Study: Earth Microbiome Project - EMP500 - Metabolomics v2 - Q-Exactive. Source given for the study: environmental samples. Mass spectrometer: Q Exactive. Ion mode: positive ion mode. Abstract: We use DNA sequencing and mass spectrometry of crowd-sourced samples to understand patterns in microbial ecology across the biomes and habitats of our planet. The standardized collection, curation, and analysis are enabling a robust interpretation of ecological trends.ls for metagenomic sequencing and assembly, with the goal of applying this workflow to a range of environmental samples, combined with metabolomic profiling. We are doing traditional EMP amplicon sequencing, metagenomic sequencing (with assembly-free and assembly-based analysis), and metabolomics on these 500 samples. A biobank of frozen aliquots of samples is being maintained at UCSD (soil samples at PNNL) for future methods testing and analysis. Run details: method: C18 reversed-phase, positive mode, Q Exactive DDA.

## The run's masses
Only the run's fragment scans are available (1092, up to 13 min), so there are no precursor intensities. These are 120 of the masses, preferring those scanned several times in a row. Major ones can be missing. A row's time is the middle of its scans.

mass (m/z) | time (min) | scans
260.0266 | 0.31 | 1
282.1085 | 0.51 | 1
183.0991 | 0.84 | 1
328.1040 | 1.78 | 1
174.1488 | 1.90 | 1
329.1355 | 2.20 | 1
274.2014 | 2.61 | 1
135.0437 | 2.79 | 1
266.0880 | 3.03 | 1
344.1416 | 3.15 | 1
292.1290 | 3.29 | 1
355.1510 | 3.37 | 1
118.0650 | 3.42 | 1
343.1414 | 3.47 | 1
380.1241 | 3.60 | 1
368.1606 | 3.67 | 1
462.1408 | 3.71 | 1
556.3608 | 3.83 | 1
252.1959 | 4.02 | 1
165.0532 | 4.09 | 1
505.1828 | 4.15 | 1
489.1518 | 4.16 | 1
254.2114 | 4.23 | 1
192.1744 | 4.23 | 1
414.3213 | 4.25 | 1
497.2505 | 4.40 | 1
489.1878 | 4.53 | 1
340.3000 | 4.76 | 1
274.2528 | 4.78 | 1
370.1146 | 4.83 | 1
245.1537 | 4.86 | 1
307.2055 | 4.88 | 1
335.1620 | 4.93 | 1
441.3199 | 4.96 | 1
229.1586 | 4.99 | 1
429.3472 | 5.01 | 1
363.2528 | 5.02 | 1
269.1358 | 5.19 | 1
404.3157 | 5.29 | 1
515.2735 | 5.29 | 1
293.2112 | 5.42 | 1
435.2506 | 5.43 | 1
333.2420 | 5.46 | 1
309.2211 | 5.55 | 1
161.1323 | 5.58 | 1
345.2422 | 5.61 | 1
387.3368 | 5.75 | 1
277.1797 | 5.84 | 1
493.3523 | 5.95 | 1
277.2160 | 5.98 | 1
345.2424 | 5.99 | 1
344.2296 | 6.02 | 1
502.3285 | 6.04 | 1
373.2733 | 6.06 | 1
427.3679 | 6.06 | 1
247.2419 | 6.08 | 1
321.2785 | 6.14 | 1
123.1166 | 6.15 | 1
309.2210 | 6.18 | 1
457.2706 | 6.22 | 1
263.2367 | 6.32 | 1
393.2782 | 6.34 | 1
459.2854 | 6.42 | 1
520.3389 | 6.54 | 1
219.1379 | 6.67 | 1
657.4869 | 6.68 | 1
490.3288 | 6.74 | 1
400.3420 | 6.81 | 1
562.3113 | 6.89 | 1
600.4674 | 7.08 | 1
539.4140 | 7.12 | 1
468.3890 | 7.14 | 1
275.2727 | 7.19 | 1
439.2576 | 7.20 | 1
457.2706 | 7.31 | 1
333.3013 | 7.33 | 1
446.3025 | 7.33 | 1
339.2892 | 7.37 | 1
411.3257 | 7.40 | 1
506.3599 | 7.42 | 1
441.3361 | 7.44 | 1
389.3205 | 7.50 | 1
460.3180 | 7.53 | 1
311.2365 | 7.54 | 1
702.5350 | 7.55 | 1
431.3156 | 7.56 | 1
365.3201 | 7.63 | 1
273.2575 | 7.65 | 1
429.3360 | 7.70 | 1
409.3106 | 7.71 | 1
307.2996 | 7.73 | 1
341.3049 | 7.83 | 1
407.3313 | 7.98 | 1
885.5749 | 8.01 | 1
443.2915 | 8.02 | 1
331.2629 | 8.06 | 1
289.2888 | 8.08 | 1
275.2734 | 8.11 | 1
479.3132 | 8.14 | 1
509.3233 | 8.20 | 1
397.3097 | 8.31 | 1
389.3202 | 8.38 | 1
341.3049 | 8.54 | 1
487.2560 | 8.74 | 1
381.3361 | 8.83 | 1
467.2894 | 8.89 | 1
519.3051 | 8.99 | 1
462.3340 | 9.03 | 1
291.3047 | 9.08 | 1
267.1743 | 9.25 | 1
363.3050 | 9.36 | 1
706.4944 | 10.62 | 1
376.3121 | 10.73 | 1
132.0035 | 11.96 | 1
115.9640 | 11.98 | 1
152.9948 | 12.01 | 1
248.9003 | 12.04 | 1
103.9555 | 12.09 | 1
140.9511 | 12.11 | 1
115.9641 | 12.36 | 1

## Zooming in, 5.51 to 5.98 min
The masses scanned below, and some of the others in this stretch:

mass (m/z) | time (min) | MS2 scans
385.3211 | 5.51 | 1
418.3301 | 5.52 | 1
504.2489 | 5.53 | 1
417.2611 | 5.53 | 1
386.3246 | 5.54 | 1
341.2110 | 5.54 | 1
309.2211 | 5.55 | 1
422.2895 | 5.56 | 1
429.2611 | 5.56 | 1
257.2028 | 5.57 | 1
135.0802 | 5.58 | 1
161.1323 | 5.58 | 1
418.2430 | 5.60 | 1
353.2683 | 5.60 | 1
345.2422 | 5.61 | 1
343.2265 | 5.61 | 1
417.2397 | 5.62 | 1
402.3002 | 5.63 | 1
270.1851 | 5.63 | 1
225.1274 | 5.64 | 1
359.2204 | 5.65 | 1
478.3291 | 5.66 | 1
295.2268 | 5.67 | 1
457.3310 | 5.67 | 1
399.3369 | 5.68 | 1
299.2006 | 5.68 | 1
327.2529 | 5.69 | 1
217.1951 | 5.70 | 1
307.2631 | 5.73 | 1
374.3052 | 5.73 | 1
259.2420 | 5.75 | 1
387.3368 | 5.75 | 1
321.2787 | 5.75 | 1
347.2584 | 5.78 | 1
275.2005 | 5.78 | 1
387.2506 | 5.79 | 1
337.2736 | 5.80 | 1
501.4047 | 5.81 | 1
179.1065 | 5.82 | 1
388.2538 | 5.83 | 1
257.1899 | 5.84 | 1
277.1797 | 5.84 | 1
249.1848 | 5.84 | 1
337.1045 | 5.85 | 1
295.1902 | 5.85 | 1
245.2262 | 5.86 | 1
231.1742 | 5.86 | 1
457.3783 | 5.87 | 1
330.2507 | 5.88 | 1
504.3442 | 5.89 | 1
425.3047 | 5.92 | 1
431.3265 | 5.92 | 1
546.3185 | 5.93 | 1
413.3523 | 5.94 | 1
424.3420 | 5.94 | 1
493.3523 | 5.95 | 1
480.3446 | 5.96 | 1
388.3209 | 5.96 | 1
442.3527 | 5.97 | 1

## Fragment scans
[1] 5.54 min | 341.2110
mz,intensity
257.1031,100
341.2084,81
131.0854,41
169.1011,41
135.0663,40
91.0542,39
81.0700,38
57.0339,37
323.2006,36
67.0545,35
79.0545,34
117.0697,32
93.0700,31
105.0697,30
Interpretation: Mass differences fit H2O to 323.2006. Low-mass fragments fit 169.1011 C13H13+, 135.0663 C6H7N4+, 131.0854 C10H11+, 117.0697 C9H9+, 105.0697 C8H9+, 93.0700 C7H9+, 91.0542 C7H7+, 81.0700 C6H9+, 79.0545 C6H7+, 67.0545 C5H7+, 57.0339 C3H5O+.

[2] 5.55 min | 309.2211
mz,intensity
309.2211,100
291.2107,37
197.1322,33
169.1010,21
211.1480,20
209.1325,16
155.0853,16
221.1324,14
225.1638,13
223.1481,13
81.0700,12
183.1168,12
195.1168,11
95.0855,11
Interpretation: Ion formula C22H29O+; adduct and structure open.
Fragment ions:
81.0700: C6H9+
95.0855: C7H11+
155.0853: C12H11+
169.1010: C13H13+
183.1168: C14H15+
195.1168: C15H15+
197.1322: C15H17+
209.1325: C16H17+
211.1480: C16H19+ (loss of C6H10O)
221.1324: C17H17+ (loss of C5H12O)
223.1481: C17H19+ (loss of C5H10O)
225.1638: C17H21+ (loss of C5H8O)
291.2107: C22H27+ (loss of H2O)
309.2211: precursor

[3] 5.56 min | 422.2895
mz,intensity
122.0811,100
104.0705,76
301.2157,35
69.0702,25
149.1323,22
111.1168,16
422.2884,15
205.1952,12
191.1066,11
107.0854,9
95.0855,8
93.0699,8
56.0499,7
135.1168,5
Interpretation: Ion formula C24H40NO5+; adduct and structure open.
Fragment ions:
56.0499: C3H6N+
69.0702: C5H9+
93.0699: C7H9+
95.0855: C7H11+
104.0705: C4H10NO2+
107.0854: C8H11+
111.1168: C8H15+
122.0811: C4H12NO3+
135.1168: C10H15+
149.1323: C11H17+
191.1066: C12H15O2+
205.1952: C15H25+
301.2157: C20H29O2+
422.2884: precursor

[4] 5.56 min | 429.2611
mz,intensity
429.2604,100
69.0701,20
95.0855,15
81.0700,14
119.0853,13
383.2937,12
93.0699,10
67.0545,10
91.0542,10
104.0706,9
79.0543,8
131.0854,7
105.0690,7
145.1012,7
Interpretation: Best ion formula, uncertain: C24H38NaO5+.
Fragment ions:
67.0545: C5H7+
69.0701: C5H9+
79.0543: C6H7+
81.0700: C6H9+
91.0542: C7H7+
93.0699: C7H9+
95.0855: C7H11+
105.0690: C8H9+
119.0853: C9H11+
131.0854: C10H11+
145.1012: C11H13+
429.2604: precursor

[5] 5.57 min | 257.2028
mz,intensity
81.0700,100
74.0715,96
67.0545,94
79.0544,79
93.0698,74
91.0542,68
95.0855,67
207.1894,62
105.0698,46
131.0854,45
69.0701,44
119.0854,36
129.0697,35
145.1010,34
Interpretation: Low-mass fragments fit 145.1010 C11H13+, 131.0854 C10H11+, 129.0697 C10H9+, 119.0854 C9H11+, 105.0698 C8H9+, 95.0855 C7H11+, 93.0698 C7H9+, 91.0542 C7H7+, 81.0700 C6H9+, 79.0544 C6H7+, 69.0701 C5H9+, 67.0545 C5H7+.

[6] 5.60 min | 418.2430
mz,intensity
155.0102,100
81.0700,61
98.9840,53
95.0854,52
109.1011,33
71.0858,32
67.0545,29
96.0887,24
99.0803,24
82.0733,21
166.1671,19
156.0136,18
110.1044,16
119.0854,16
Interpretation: Low-mass fragments fit 119.0854 C9H11+, 109.1011 C8H13+, 99.0803 C6H11O+, 95.0854 C7H11+, 81.0700 C6H9+, 71.0858 C5H11+, 67.0545 C5H7+.

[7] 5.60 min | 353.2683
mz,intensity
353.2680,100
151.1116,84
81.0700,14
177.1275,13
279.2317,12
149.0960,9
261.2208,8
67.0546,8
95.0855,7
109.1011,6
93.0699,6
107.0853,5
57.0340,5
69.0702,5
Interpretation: Ion formula C21H37O4+; adduct and structure open.
Fragment ions:
57.0340: C3H5O+
67.0546: C5H7+
69.0702: C5H9+
81.0700: C6H9+
93.0699: C7H9+
95.0855: C7H11+
107.0853: C8H11+
109.1011: C8H13+
149.0960: C10H13O+
151.1116: C10H15O+
177.1275: C12H17O+
261.2208: C18H29O+ (loss of C3H8O3)
279.2317: C18H31O2+ (loss of C3H6O2)
353.2680: precursor

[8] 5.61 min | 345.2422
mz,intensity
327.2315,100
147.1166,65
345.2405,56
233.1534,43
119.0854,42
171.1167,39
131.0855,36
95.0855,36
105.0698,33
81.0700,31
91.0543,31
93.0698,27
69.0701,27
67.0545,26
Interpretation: Ion formula C22H33O3+; adduct and structure open.
Fragment ions:
67.0545: C5H7+
69.0701: C5H9+
81.0700: C6H9+
91.0543: C7H7+
93.0698: C7H9+
95.0855: C7H11+
105.0698: C8H9+
119.0854: C9H11+
131.0855: C10H11+
147.1166: C11H15+
171.1167: C13H15+
233.1534: C15H21O2+
327.2315: C22H31O2+ (loss of H2O)
345.2405: precursor

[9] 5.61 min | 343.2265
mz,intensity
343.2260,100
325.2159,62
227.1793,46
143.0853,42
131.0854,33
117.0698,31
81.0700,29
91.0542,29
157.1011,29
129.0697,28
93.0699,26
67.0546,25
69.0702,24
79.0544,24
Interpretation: Ion formula C22H31O3+; adduct and structure open.
Fragment ions:
67.0546: C5H7+
69.0702: C5H9+
79.0544: C6H7+
81.0700: C6H9+
91.0542: C7H7+
93.0699: C7H9+
117.0698: C9H9+
129.0697: C10H9+
131.0854: C10H11+
143.0853: C11H11+
157.1011: C12H13+
227.1793: C17H23+
325.2159: C22H29O2+ (loss of H2O)
343.2260: precursor

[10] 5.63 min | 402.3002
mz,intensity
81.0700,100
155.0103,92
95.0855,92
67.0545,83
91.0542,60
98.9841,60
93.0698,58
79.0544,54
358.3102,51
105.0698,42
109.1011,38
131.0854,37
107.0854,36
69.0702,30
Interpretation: Best ion formula, uncertain: C25H40NO3+.
Fragment ions:
67.0545: C5H7+
69.0702: C5H9+
79.0544: C6H7+
81.0700: C6H9+
91.0542: C7H7+
93.0698: C7H9+
95.0855: C7H11+
105.0698: C8H9+
107.0854: C8H11+
109.1011: C8H13+
131.0854: C10H11+
358.3102: C24H40NO+ (loss of CO2)

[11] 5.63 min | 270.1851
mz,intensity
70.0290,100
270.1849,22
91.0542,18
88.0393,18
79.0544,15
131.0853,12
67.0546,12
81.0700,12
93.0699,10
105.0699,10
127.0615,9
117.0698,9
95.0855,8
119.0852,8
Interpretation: Ion formula C18H24NO+; adduct and structure open.
Fragment ions:
67.0546: C5H7+
70.0290: C3H4NO+
79.0544: C6H7+
81.0700: C6H9+
91.0542: C7H7+
93.0699: C7H9+
95.0855: C7H11+
105.0699: C8H9+
117.0698: C9H9+
119.0852: C9H11+
131.0853: C10H11+
270.1849: precursor

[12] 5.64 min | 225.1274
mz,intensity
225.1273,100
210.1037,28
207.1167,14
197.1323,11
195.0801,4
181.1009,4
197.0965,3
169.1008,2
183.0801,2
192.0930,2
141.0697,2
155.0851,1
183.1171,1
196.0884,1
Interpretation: Ion formula C16H17O+; adduct and structure open.
Fragment ions:
141.0697: C11H9+ (loss of C5H8O)
155.0851: C12H11+ (loss of C4H6O)
169.1008: C13H13+ (loss of C3H4O)
181.1009: C14H13+ (loss of C2H4O)
183.0801: C13H11O+ (loss of C3H6)
183.1171: C14H15+ (loss of C2H2O)
195.0801: C14H11O+ (loss of C2H6)
197.0965: C14H13O+ (loss of C2H4)
197.1323: C15H17+ (loss of CO)
207.1167: C16H15+ (loss of H2O)
210.1037: C15H14O+•
225.1273: precursor

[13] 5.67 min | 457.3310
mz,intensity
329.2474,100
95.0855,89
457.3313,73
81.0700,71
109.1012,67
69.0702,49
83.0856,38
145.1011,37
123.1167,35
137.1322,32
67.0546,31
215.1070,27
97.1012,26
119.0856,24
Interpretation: Ion formula C29H45O4+; adduct and structure open.
Fragment ions:
67.0546: C5H7+
69.0702: C5H9+
81.0700: C6H9+
83.0856: C6H11+
95.0855: C7H11+
97.1012: C7H13+
109.1012: C8H13+
119.0856: C9H11+
123.1167: C9H15+
137.1322: C10H17+
145.1011: C11H13+
215.1070: C14H15O2+
329.2474: C22H33O2+
457.3313: precursor

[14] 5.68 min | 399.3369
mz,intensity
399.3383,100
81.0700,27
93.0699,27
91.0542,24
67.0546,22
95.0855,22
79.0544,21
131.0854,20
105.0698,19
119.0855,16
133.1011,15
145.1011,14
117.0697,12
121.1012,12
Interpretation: Best formula C26H42N2O as [M+H]+; not identified further.
Fragment ions:
67.0546: C5H7+
79.0544: C6H7+
81.0700: C6H9+
91.0542: C7H7+
93.0699: C7H9+
95.0855: C7H11+
105.0698: C8H9+
117.0697: C9H9+
119.0855: C9H11+
131.0854: C10H11+
133.1011: C10H13+
145.1011: C11H13+
399.3383: precursor

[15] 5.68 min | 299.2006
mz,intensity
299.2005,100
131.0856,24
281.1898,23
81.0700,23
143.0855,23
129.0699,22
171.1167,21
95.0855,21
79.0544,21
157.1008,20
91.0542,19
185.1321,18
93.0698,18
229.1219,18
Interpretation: Ion formula C20H27O2+; adduct and structure open.
Fragment ions:
79.0544: C6H7+
81.0700: C6H9+
91.0542: C7H7+
93.0698: C7H9+
95.0855: C7H11+
129.0699: C10H9+
131.0856: C10H11+
143.0855: C11H11+
157.1008: C12H13+
171.1167: C13H15+
185.1321: C14H17+
229.1219: C15H17O2+ (loss of C5H10)
281.1898: C20H25O+ (loss of H2O)
299.2005: precursor

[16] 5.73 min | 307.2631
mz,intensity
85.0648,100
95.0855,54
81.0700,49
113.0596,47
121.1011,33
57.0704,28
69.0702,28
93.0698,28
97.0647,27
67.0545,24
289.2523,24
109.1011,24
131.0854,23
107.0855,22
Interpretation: Ion formula C20H35O2+; adduct and structure open.
Fragment ions:
57.0704: C4H9+
67.0545: C5H7+
69.0702: C5H9+
81.0700: C6H9+
85.0648: C5H9O+
93.0698: C7H9+
95.0855: C7H11+
97.0647: C6H9O+
107.0855: C8H11+
109.1011: C8H13+
113.0596: C6H9O2+
131.0854: C10H11+
289.2523: C20H33O+ (loss of H2O)

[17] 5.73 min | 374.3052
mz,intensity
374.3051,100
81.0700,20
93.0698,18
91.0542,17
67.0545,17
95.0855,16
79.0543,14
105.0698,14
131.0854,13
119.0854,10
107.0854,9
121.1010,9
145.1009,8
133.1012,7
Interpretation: Ion formula C24H40NO2+; adduct and structure open.
Fragment ions:
67.0545: C5H7+
79.0543: C6H7+
81.0700: C6H9+
91.0542: C7H7+
93.0698: C7H9+
95.0855: C7H11+
105.0698: C8H9+
107.0854: C8H11+
119.0854: C9H11+
131.0854: C10H11+
133.1012: C10H13+
145.1009: C11H13+
374.3051: precursor

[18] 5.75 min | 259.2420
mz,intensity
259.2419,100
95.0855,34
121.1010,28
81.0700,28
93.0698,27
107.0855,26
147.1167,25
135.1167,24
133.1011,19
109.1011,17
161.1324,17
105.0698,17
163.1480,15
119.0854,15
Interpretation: Ion formula C19H31+; adduct and structure open.
Fragment ions:
81.0700: C6H9+
93.0698: C7H9+
95.0855: C7H11+
105.0698: C8H9+
107.0855: C8H11+
109.1011: C8H13+
119.0854: C9H11+
133.1011: C10H13+
135.1167: C10H15+
147.1167: C11H15+
161.1324: C12H17+ (loss of C7H14)
163.1480: C12H19+ (loss of C7H12)
259.2419: precursor

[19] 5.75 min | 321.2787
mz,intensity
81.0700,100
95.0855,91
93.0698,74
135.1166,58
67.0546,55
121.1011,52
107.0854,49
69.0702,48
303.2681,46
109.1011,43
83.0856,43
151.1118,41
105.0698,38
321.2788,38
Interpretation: Ion formula C21H37O2+; adduct and structure open.
Fragment ions:
67.0546: C5H7+
69.0702: C5H9+
81.0700: C6H9+
83.0856: C6H11+
93.0698: C7H9+
95.0855: C7H11+
105.0698: C8H9+
107.0854: C8H11+
109.1011: C8H13+
135.1166: C10H15+
151.1118: C10H15O+
303.2681: C21H35O+ (loss of H2O)
321.2788: precursor

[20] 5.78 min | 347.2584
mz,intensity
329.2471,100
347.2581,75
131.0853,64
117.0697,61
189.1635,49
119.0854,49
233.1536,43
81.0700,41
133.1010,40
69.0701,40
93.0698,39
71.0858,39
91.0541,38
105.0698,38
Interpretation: Ion formula C22H35O3+; adduct and structure open.
Fragment ions:
69.0701: C5H9+
71.0858: C5H11+
81.0700: C6H9+
91.0541: C7H7+
93.0698: C7H9+
105.0698: C8H9+
117.0697: C9H9+
119.0854: C9H11+
131.0853: C10H11+
133.1010: C10H13+
189.1635: C14H21+
233.1536: C15H21O2+
329.2471: C22H33O2+ (loss of H2O)
347.2581: precursor

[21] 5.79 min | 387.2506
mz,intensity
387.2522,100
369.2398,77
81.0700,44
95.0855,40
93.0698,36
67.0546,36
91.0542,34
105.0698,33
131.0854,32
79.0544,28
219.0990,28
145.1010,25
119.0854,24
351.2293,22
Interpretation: Likely formula C22H36O4 ([M+Na]+, ion C22H36NaO4+). This ion alone may not settle the call.
Fragment ions:
67.0546: C5H7+
79.0544: C6H7+
81.0700: C6H9+
91.0542: C7H7+
93.0698: C7H9+
95.0855: C7H11+
105.0698: C8H9+
119.0854: C9H11+
131.0854: C10H11+
145.1010: C11H13+
219.0990: C11H16NaO3+
369.2398: C22H34NaO3+ (loss of H2O)
387.2522: precursor

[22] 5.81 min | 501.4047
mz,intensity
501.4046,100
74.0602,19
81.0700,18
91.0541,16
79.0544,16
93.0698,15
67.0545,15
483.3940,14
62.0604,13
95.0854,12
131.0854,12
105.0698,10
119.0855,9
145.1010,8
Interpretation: Best ion formula, uncertain: C31H53N2O3+.
Fragment ions:
62.0604: C2H8NO+
67.0545: C5H7+
74.0602: C3H8NO+
79.0544: C6H7+
81.0700: C6H9+
91.0541: C7H7+
93.0698: C7H9+
95.0854: C7H11+
105.0698: C8H9+
119.0855: C9H11+
131.0854: C10H11+
145.1010: C11H13+
483.3940: C31H51N2O2+ (loss of H2O)
501.4046: precursor

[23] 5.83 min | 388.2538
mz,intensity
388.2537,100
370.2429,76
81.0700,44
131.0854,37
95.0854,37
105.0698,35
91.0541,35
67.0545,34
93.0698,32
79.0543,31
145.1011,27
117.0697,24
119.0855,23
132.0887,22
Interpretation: Mass differences fit H2O to 370.2429. Low-mass fragments fit 145.1011 C11H13+, 131.0854 C10H11+, 119.0855 C9H11+, 117.0697 C9H9+, 105.0698 C8H9+, 95.0854 C7H11+, 93.0698 C7H9+, 91.0541 C7H7+, 81.0700 C6H9+, 79.0543 C6H7+, 67.0545 C5H7+.

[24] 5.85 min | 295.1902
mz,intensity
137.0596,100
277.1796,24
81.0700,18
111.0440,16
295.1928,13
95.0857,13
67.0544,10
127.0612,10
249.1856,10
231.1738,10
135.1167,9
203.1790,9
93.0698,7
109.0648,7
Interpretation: Likely formula C17H26O4 ([M+H]+, ion C17H27O4+).
Fragment ions:
67.0544: C5H7+
81.0700: C6H9+
93.0698: C7H9+
95.0857: C7H11+
109.0648: C7H9O+
111.0440: C6H7O2+
135.1167: C10H15+
137.0596: C8H9O2+
203.1790: C15H23+ (loss of C2H4O4)
231.1738: C16H23O+ (loss of CH2O2 + H2O)
249.1856: C16H25O2+ (loss of CH2O2)
277.1796: C17H25O3+ (loss of H2O)
295.1928: precursor

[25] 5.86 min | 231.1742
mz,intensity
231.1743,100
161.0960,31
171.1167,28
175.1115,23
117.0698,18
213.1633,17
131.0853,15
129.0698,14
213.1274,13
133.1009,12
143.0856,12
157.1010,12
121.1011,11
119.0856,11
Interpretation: Ion formula C16H23O+; adduct and structure open.
Fragment ions:
117.0698: C9H9+
119.0856: C9H11+
129.0698: C10H9+
131.0853: C10H11+
133.1009: C10H13+ (loss of C6H10O)
143.0856: C11H11+ (loss of C5H12O)
157.1010: C12H13+ (loss of C4H10O)
161.0960: C11H13O+ (loss of C5H10)
171.1167: C13H15+ (loss of C3H8O)
175.1115: C12H15O+ (loss of C4H8)
213.1633: C16H21+ (loss of H2O)
231.1743: precursor

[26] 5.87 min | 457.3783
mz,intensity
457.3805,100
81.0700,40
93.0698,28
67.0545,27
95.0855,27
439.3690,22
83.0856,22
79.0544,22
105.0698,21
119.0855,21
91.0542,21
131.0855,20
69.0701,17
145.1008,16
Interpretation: Precursor ion composition C29H49N2O2+; no structure assigned.
Fragment ions:
67.0545: C5H7+
69.0701: C5H9+
79.0544: C6H7+
81.0700: C6H9+
83.0856: C6H11+
91.0542: C7H7+
93.0698: C7H9+
95.0855: C7H11+
105.0698: C8H9+
119.0855: C9H11+
131.0855: C10H11+
145.1008: C11H13+
439.3690: C29H47N2O+ (loss of H2O)
457.3805: precursor

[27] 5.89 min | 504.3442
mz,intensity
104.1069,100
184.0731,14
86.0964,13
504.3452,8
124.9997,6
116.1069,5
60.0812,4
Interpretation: Likely formula C26H50NO6P ([M+H]+, ion C26H51NO6P+). Likely class: Glycerophospholipids.
Fragment ions:
60.0812: C3H10N+
86.0964: C5H12N+
104.1069: C5H14NO+
116.1069: C6H14NO+
124.9997: C2H6O4P+
184.0731: C5H15NO4P+
504.3452: precursor

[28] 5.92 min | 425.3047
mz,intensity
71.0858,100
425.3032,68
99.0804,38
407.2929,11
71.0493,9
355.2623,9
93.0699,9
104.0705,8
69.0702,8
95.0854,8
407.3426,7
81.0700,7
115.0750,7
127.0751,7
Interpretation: Ion formula C28H41O3+; adduct and structure open.
Fragment ions:
69.0702: C5H9+
71.0493: C4H7O+
71.0858: C5H11+
81.0700: C6H9+
93.0699: C7H9+
95.0854: C7H11+
99.0804: C6H11O+
115.0750: C6H11O2+
127.0751: C7H11O2+
355.2623: C24H35O2+ (loss of C4H6O)
425.3032: precursor

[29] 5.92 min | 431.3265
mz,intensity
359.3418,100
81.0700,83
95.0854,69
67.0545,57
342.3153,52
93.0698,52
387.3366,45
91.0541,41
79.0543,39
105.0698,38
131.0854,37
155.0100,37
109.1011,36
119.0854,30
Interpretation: Best ion formula, uncertain: C26H43N2O3+.
Fragment ions:
67.0545: C5H7+
79.0543: C6H7+
81.0700: C6H9+
91.0541: C7H7+
93.0698: C7H9+
95.0854: C7H11+
105.0698: C8H9+
109.1011: C8H13+
119.0854: C9H11+
131.0854: C10H11+
342.3153: C24H40N+ (loss of C2H3NO3)
359.3418: C24H43N2+ (loss of C2O3)
387.3366: C25H43N2O+ (loss of CO2)

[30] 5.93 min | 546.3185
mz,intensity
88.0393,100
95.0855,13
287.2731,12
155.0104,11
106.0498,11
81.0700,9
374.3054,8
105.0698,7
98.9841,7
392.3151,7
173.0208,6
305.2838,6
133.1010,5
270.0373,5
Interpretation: Candidate ion formulas, none certain: C27H49NO8P+, score 0.70. Top candidate: [M+H]+ of C27H48NO8P. If C27H49NO8P+: assigned product ions: 392.3151 C24H42NO3+, 374.3054 C24H40NO2+, 305.2838 C21H37O+, 287.2731 C21H35+, 270.0373 C7H13NO8P+, 173.0208 C3H10O6P+, 155.0104 C3H8O5P+, 133.1010 C10H13+, 106.0498 C3H8NO3+, 105.0698 C8H9+, 98.9841 H4O4P+, 95.0855 C7H11+, 88.0393 C3H6NO2+, 81.0700 C6H9+.

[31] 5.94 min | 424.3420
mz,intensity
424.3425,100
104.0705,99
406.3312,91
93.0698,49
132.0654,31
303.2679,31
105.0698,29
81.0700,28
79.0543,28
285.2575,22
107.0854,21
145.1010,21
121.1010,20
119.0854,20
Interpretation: Best ion formula, uncertain: C25H46NO4+.
Fragment ions:
79.0543: C6H7+
81.0700: C6H9+
93.0698: C7H9+
104.0705: C4H10NO2+
105.0698: C8H9+
107.0854: C8H11+
119.0854: C9H11+
132.0654: C5H10NO3+
145.1010: C11H13+
303.2679: C21H35O+
406.3312: C25H44NO3+ (loss of H2O)
424.3425: precursor

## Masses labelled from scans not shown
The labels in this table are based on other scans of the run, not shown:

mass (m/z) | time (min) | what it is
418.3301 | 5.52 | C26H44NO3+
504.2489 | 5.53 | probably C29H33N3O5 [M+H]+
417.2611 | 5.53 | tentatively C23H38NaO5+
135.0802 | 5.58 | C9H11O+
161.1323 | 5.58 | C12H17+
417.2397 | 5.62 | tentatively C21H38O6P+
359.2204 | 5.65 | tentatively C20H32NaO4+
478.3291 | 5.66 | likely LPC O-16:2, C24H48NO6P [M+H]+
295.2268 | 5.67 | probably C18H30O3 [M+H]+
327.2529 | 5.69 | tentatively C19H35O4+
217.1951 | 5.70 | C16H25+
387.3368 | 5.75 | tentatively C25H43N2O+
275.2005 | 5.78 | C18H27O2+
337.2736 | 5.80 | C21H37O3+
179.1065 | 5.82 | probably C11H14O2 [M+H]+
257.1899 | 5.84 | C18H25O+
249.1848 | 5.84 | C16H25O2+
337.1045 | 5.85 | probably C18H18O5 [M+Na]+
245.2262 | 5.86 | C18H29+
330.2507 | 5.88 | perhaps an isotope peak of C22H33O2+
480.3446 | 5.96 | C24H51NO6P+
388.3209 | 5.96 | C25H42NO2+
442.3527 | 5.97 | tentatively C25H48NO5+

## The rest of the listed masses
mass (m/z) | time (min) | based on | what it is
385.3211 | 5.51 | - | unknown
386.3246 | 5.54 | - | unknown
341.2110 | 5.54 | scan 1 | unknown
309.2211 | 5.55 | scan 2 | C22H29O+
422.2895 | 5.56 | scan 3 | C24H40NO5+
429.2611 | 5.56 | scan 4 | tentatively C24H38NaO5+
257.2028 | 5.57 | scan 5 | unknown
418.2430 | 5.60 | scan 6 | unknown
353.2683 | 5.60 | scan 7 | C21H37O4+
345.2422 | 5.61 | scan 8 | C22H33O3+
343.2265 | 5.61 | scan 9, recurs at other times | C22H31O3+ (perhaps background, or a peak's tail)
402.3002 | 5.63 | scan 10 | tentatively C25H40NO3+
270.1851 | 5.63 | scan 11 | C18H24NO+
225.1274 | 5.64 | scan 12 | C16H17O+
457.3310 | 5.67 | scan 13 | C29H45O4+
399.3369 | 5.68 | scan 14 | probably C26H42N2O [M+H]+
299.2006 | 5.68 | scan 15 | C20H27O2+
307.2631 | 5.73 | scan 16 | C20H35O2+
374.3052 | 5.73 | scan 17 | C24H40NO2+
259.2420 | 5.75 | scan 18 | C19H31+
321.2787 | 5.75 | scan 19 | C21H37O2+
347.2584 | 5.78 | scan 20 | C22H35O3+
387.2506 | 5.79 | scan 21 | probably C22H36O4 [M+Na]+
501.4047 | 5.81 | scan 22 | tentatively C31H53N2O3+
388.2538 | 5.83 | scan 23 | unknown
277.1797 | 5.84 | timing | probably [M+H-H2O]+ of the molecule that gives 295.1902 (C17H26O4)
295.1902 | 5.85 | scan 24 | probably C17H26O4 [M+H]+
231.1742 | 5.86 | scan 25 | C16H23O+
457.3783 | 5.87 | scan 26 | C29H49N2O2+
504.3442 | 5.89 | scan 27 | probably C26H50NO6P [M+H]+
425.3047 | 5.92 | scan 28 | C28H41O3+
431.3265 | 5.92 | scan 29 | tentatively C26H43N2O3+
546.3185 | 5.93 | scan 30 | unknown
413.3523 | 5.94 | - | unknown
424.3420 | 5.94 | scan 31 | tentatively C25H46NO4+
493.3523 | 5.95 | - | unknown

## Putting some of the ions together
- At 5.85 min, 2 masses probably come from one molecule, C17H26O4: 295.1902 [M+H]+ and 277.1797 [M+H-H2O]+.